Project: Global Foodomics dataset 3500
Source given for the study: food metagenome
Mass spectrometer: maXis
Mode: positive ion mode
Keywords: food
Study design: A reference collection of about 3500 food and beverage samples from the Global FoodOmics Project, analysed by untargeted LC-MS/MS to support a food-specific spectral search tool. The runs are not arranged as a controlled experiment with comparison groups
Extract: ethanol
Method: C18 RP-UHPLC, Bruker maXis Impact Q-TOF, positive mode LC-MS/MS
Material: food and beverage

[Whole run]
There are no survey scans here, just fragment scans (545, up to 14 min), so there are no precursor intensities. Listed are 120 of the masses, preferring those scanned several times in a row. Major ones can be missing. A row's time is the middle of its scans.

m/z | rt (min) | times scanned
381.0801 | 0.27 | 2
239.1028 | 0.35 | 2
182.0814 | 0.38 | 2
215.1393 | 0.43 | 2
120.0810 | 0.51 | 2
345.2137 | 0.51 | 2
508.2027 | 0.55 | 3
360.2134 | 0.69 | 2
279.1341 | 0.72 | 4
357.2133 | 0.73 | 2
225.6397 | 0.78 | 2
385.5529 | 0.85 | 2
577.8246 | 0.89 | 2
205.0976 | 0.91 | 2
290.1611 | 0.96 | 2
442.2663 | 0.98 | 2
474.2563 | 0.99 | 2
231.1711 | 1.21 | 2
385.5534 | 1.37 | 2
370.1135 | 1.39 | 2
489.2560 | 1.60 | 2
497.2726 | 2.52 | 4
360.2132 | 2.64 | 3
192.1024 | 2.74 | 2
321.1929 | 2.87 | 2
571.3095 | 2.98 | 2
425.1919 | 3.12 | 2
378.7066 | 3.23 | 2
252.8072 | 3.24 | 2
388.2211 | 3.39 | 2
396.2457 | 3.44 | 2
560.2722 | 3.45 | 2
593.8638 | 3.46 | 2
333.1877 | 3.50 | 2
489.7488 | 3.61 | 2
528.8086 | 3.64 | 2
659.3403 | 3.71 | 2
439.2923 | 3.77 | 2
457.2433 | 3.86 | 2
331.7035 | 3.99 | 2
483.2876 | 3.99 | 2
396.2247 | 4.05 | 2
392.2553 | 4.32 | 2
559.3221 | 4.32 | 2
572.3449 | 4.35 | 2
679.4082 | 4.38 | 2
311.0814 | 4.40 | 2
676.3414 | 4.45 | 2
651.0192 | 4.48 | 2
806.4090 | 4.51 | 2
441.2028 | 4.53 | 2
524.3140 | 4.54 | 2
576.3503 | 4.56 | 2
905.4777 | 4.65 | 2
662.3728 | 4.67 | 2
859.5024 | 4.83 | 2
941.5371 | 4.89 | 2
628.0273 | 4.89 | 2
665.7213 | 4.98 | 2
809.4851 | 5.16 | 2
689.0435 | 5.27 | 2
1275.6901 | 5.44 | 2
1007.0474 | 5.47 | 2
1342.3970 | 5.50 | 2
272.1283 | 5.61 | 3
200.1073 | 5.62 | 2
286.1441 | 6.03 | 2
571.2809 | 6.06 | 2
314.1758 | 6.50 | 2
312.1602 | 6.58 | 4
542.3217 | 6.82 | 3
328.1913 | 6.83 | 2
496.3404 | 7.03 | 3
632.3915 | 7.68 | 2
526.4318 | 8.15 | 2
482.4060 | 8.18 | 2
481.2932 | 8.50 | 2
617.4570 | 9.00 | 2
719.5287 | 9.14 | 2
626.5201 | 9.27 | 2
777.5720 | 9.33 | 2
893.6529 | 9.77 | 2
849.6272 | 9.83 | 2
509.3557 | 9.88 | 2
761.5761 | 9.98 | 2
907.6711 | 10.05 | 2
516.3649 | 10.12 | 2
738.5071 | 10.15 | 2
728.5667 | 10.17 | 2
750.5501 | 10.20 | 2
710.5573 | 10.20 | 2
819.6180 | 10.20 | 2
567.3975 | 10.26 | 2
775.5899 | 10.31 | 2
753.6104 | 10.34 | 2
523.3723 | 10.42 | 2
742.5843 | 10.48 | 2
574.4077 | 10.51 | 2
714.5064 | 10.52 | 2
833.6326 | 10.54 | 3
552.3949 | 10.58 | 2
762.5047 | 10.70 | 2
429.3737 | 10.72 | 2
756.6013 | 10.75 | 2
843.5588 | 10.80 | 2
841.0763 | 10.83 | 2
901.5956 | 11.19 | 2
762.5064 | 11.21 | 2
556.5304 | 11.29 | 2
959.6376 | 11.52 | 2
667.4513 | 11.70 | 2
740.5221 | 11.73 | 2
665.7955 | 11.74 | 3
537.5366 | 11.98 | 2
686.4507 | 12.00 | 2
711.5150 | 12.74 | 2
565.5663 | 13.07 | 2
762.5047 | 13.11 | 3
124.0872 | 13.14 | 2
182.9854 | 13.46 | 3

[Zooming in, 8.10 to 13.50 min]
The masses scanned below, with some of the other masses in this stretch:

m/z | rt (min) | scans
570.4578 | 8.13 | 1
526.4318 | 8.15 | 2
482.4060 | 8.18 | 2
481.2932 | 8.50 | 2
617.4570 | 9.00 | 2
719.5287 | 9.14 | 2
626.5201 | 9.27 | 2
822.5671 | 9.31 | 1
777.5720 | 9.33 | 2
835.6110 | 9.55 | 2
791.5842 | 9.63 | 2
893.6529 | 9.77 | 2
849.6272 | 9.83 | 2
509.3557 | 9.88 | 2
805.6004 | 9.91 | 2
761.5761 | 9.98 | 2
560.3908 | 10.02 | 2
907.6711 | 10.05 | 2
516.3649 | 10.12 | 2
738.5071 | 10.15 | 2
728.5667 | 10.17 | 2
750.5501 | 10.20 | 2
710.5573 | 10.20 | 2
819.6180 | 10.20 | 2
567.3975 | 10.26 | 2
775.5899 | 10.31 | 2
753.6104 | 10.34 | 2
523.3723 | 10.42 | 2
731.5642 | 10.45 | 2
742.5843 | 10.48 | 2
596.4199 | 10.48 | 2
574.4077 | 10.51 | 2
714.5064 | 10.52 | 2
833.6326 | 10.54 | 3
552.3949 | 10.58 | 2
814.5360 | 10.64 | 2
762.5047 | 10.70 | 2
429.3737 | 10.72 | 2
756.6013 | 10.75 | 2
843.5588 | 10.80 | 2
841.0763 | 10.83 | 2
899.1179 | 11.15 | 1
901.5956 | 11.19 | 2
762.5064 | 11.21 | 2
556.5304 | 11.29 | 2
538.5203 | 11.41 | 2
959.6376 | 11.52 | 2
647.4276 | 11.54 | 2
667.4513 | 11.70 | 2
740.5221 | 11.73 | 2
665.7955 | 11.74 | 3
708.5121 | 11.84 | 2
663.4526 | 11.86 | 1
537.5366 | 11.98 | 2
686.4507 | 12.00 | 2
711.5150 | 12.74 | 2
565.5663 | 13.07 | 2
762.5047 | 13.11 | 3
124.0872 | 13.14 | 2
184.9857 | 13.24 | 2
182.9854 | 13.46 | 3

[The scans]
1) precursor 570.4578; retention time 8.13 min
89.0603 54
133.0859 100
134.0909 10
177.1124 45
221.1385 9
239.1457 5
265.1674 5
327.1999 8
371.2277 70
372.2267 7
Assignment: C29H64NO9+; most likely C29H60O9 as [M+NH4]+. No structure assigned. Estimated probability 0.94. Likely class: Organooxygen compounds.
Assigned peaks: 371.2277 C16H35O9+; 221.1385 C10H21O5+; 177.1124 C8H17O4+; 133.0859 C6H13O3+; 89.0603 C4H9O2+
Chance of each structure for C29H60O9 [M+NH4]+: CCCCCCCCCCCC(C)OCCOCCOCCOCCOCCOCCOCCOCCO 26%; CCCCCCCCCCCCCOCCOCCOCCOCCOCCOCCOCCOCCO 14%; CCCCCCCCCCC(CC)OCCOCCOCCOCCOCCOCCOCCOCCO (in silico) 4%; CCCCCCC(CCCCCC)OCCOCCOCCOCCOCCOCCOCCOCCO (in silico) 3%; something else 53%

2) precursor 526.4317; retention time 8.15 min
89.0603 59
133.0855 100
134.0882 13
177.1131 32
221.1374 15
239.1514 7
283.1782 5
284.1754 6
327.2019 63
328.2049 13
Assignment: C27H60NO8+; most likely C27H56O8 as [M+NH4]+. No structure assigned. Estimated probability 0.97.
Assigned peaks: 327.2019 C14H31O8+
Chance of each structure for C27H56O8 [M+NH4]+: CCCCCCCCCCCCCOCCOCCOCCOCCOCCOCCOCCO 19%; CCCCCCCCCCCC(C)OCCOCCOCCOCCOCCOCCOCCO (in silico) 10%; something else 71%

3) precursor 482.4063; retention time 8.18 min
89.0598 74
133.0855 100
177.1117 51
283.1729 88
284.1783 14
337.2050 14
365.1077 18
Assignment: C25H56NO7+; most likely C25H52O7 as [M+NH4]+. No structure assigned. This scan alone may not settle the call. Estimated probability 0.87.
Chance of each structure for C25H52O7 [M+NH4]+: CCCCCCCCCCCCCOCCOCCOCCOCCOCCOCCO 25%; CCCCCCCCCCCC(C)OCCOCCOCCOCCOCCOCCO (in silico) 5%; something else 70%

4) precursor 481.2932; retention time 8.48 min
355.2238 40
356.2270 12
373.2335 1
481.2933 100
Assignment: C28H42NaO5+; most likely C28H42O5 as [M+Na]+. No structure assigned. Estimated probability 0.79.
Assigned peaks: 481.2933 precursor; 355.2238 C21H32NaO3+

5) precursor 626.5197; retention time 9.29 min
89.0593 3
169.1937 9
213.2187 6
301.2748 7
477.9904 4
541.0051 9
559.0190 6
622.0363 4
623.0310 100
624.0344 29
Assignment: Tentative composition C33H72NO9+. Some main peaks are unassigned, so the spectrum may be mixed.

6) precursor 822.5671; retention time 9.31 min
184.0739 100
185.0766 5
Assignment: Likely the lipid PC 38:6;O (C46H80NO9P, [M+H]+). Estimated probability 0.89.
Assigned peaks: 184.0739 C5H15NO4P+

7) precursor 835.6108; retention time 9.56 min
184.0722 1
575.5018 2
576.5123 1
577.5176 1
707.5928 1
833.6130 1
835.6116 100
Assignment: Tentative composition C48H85NO8P+. The selected precursor is its M+1 isotope peak.

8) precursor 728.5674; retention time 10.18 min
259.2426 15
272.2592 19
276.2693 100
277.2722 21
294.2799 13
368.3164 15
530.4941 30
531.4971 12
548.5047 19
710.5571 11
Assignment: [M+H]+ of HexCer 35:2;O3, C41H77NO9. Estimated probability 0.96.
Assigned peaks: 710.5571 C41H76NO8+ (loss of H2O); 548.5047 C35H66NO3+; 530.4941 C35H64NO2+; 368.3164 C22H42NO3+; 294.2799 C19H36NO+; 276.2693 C19H34N+; 272.2592 C16H34NO2+; 259.2426 C19H31+

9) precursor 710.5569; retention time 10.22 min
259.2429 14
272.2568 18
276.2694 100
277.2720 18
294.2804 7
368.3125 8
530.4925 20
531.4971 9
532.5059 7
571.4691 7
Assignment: Appears at about the same time as scan 8, and together they fit one molecule, C41H77NO9, as [M+H]+ there and [M+H-H2O]+ here. The ion is then C41H76NO8+.
Assigned peaks: 294.2804 C19H36NO+; 276.2694 C19H34N+; 259.2429 C19H31+

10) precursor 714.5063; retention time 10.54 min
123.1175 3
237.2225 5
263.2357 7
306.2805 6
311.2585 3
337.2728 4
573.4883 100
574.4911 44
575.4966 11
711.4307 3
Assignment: phosphatidylethanolamine; PE 34:3; C39H72NO8P; [M+H]+.
Assigned peaks: 573.4883 C37H65O4+; 306.2805 C20H36NO+; 237.2225 C16H29O+

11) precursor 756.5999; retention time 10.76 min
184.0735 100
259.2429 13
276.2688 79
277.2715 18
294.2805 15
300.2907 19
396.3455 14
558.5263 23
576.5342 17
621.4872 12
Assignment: Losses from the precursor: C6H12O6 to 576.5342.

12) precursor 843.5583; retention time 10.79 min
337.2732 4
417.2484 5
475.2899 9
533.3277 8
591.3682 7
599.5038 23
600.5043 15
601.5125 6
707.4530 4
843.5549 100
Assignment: Unknown.

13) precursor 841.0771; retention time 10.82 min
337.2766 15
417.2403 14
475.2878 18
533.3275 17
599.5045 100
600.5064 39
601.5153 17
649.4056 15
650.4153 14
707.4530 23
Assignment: No annotation.

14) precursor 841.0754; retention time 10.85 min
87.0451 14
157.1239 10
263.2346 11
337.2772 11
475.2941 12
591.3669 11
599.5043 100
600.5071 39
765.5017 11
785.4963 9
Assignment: By mass alone: 87.0451 C4H7O2+.

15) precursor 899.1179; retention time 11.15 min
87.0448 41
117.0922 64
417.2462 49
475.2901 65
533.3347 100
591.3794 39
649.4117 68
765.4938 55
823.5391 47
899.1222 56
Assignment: By mass alone: 117.0922 C6H13O2+, 87.0448 C4H7O2+.

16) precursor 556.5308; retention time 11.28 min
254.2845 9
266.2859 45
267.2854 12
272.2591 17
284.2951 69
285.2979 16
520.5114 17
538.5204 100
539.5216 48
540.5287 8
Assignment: Likely the lipid Cer 34:0;O3 (C34H69NO4, [M+H]+). Estimated probability 0.87.
Assigned peaks: 538.5204 C34H68NO3+ (loss of H2O); 520.5114 C34H66NO2+ (loss of 2 H2O); 284.2951 C18H38NO+; 272.2591 C16H34NO2+; 266.2859 C18H36N+; 254.2845 C17H36N+

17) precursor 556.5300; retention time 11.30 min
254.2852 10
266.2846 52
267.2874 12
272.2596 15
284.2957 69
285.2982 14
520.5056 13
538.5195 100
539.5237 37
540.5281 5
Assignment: Likely the lipid Cer 34:0;O3 (C34H69NO4, [M+H]+). Estimated probability 0.86.
Assigned peaks: 538.5195 C34H68NO3+ (loss of H2O); 284.2957 C18H38NO+; 272.2596 C16H34NO2+; 266.2846 C18H36N+; 254.2852 C17H36N+

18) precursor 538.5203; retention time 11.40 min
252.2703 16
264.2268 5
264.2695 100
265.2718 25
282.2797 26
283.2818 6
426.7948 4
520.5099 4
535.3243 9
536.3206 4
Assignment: The fragments point to ceramide: Cer 18:1;O2/16:0, C34H67NO3, [M+H]+.
Assigned peaks: 520.5099 C34H66NO2+ (loss of H2O); 282.2797 C18H36NO+; 264.2695 C18H34N+; 252.2703 C17H34N+

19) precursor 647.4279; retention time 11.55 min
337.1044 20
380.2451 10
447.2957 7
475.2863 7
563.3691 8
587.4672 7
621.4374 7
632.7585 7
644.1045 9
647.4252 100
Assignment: Tentative composition C36H59N2O8+. Estimated probability 0.66.
Assigned peaks: 647.4252 precursor; 563.3691 C31H51N2O7+ (loss of C5H8O); 447.2957 C23H43O8+; 380.2451 C21H34NO5+; 337.1044 C15H17N2O7+

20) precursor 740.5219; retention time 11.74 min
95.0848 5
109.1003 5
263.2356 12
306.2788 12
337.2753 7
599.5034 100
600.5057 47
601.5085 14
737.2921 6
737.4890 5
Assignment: PE 36:4, C41H74NO8P, [M+H]+; phosphatidylethanolamine by its class-specific fragments.
Assigned peaks: 599.5034 C39H67O4+; 337.2753 C21H37O3+; 306.2788 C20H36NO+; 95.0848 C7H11+

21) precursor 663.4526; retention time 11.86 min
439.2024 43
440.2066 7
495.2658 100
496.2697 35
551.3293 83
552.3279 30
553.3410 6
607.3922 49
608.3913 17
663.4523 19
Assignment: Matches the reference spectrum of Tris(2,4-di-tert-butylphenyl)phosphate. Formula C42H63O4P, ion [M+H]+, structure CC(C)(C)c1ccc(OP(=O)(Oc2ccc(C(C)(C)C)cc2C(C)(C)C)Oc2ccc(C(C)(C)C)cc2C(C)(C)C)c(C(C)(C)C)c1.
Assigned peaks: 663.4523 precursor; 607.3922 C38H56O4P+ (loss of C4H8); 551.3293 C34H48O4P+; 495.2658 C30H40O4P+; 439.2024 C26H32O4P+

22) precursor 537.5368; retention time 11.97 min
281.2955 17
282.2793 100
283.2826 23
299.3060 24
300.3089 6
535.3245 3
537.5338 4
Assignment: Tentatively N-[2-(hexadecanoylamino)ethyl]hexadecanamide, CCCCCCCCCCCCCCCC(=O)NCCNC(=O)CCCCCCCCCCCCCCC or a related isomer (C34H68N2O2, [M+H]+). Estimated probability 0.68. Likely class: Fatty Acyls.
Assigned peaks: 537.5338 precursor; 299.3060 C18H39N2O+; 282.2793 C18H36NO+; 281.2955 C18H37N2+

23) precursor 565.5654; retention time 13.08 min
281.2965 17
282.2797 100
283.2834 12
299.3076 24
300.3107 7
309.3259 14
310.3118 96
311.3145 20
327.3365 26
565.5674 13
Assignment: Tentatively N-[2-(hexadecanoylamino)ethyl]octadecanamide, CCCCCCCCCCCCCCCCCC(=O)NCCNC(=O)CCCCCCCCCCCCCCC or a related isomer (C36H72N2O2, [M+H]+). Estimated probability 0.56. Likely class: Fatty Acyls.
Assigned peaks: 565.5674 precursor; 327.3365 C20H43N2O+; 310.3118 C20H40NO+; 309.3259 C20H41N2+; 299.3076 C18H39N2O+; 282.2797 C18H36NO+; 281.2965 C18H37N2+

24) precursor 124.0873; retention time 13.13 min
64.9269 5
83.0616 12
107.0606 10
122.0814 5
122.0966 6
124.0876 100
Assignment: Ion formula C6H10N3+; adduct and structure open.

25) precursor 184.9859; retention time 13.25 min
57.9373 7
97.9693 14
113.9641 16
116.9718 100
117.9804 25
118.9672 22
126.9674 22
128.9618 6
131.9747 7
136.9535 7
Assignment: Reads as inorganic or metal-containing ion. Estimated probability 0.80.

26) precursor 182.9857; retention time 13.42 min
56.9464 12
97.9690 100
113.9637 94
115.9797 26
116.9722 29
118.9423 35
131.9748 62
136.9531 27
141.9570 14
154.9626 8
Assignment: Reads as inorganic or metal-containing ion. Estimated probability 0.80.

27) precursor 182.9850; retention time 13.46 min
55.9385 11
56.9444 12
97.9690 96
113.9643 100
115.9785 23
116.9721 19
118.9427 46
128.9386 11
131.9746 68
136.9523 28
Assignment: Reads as inorganic or metal-containing ion. Estimated probability 0.80.

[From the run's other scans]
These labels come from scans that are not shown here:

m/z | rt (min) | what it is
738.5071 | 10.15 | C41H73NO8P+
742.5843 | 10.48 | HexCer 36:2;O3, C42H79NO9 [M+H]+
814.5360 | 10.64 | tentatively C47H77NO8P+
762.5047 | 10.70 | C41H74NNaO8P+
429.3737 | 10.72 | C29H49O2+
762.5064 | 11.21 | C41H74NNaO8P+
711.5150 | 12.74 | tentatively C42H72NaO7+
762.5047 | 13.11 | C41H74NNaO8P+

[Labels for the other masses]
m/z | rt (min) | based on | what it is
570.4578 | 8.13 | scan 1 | probably C29H60O9 [M+NH4]+
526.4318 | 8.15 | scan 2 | probably C27H56O8 [M+NH4]+
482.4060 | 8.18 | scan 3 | probably C25H52O7 [M+NH4]+
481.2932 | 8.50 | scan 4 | probably C28H42O5 [M+Na]+
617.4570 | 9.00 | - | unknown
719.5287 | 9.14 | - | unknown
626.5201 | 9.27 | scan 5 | tentatively C33H72NO9+ (the spectrum may be mixed)
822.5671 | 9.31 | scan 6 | likely PC 38:6;O, C46H80NO9P [M+H]+
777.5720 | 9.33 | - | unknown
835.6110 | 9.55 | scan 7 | perhaps an isotope peak of C48H85NO8P+
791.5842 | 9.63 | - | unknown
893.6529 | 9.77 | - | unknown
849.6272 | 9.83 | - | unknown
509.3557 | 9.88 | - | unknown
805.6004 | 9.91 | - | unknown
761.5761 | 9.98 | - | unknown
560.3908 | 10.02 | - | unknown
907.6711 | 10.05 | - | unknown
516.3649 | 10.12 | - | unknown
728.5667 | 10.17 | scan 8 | HexCer 35:2;O3, C41H77NO9 [M+H]+
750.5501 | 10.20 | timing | probably [M+Na]+ of the molecule that gives 728.5667 (HexCer 35:2;O3)
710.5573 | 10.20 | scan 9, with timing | probably [M+H-H2O]+ of the molecule that gives 728.5667 (HexCer 35:2;O3)
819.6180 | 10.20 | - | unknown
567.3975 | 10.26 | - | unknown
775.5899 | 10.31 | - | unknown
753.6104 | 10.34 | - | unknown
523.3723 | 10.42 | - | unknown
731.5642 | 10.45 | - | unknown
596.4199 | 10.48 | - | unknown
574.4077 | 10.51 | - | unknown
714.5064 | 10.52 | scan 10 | PE 34:3, C39H72NO8P [M+H]+
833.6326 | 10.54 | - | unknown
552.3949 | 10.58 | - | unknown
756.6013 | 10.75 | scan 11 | unknown
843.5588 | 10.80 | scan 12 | unknown
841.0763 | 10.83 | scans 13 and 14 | unknown
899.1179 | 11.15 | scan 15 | unknown
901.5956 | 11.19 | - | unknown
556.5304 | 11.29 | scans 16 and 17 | likely Cer 34:0;O3, C34H69NO4 [M+H]+
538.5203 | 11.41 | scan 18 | Cer 18:1;O2/16:0, C34H67NO3 [M+H]+
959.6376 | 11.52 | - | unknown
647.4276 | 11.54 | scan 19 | tentatively C36H59N2O8+
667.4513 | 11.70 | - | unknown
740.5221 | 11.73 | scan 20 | PE 36:4, C41H74NO8P [M+H]+
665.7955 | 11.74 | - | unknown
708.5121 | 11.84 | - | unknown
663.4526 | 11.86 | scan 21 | putatively Tris(2,4-di-tert-butylphenyl)phosphate, C42H63O4P [M+H]+, usually a lab contaminant
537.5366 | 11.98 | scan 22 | tentatively N-[2-(hexadecanoylamino)ethyl]hexadecanamide or an isomer, C34H68N2O2 [M+H]+, usually a lab contaminant
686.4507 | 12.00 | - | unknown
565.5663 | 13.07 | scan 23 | tentatively N-[2-(hexadecanoylamino)ethyl]octadecanamide or an isomer, C36H72N2O2 [M+H]+, usually a lab contaminant
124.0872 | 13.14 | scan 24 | probably C6H10N3+
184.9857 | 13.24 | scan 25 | probably an inorganic or metal-containing ion
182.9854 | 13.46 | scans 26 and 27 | probably an inorganic or metal-containing ion

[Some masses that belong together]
- At 10.17 min, 3 masses probably come from one molecule, HexCer 35:2;O3 (C41H77NO9): 728.5667 [M+H]+, 750.5501 [M+Na]+ and 710.5573 [M+H-H2O]+.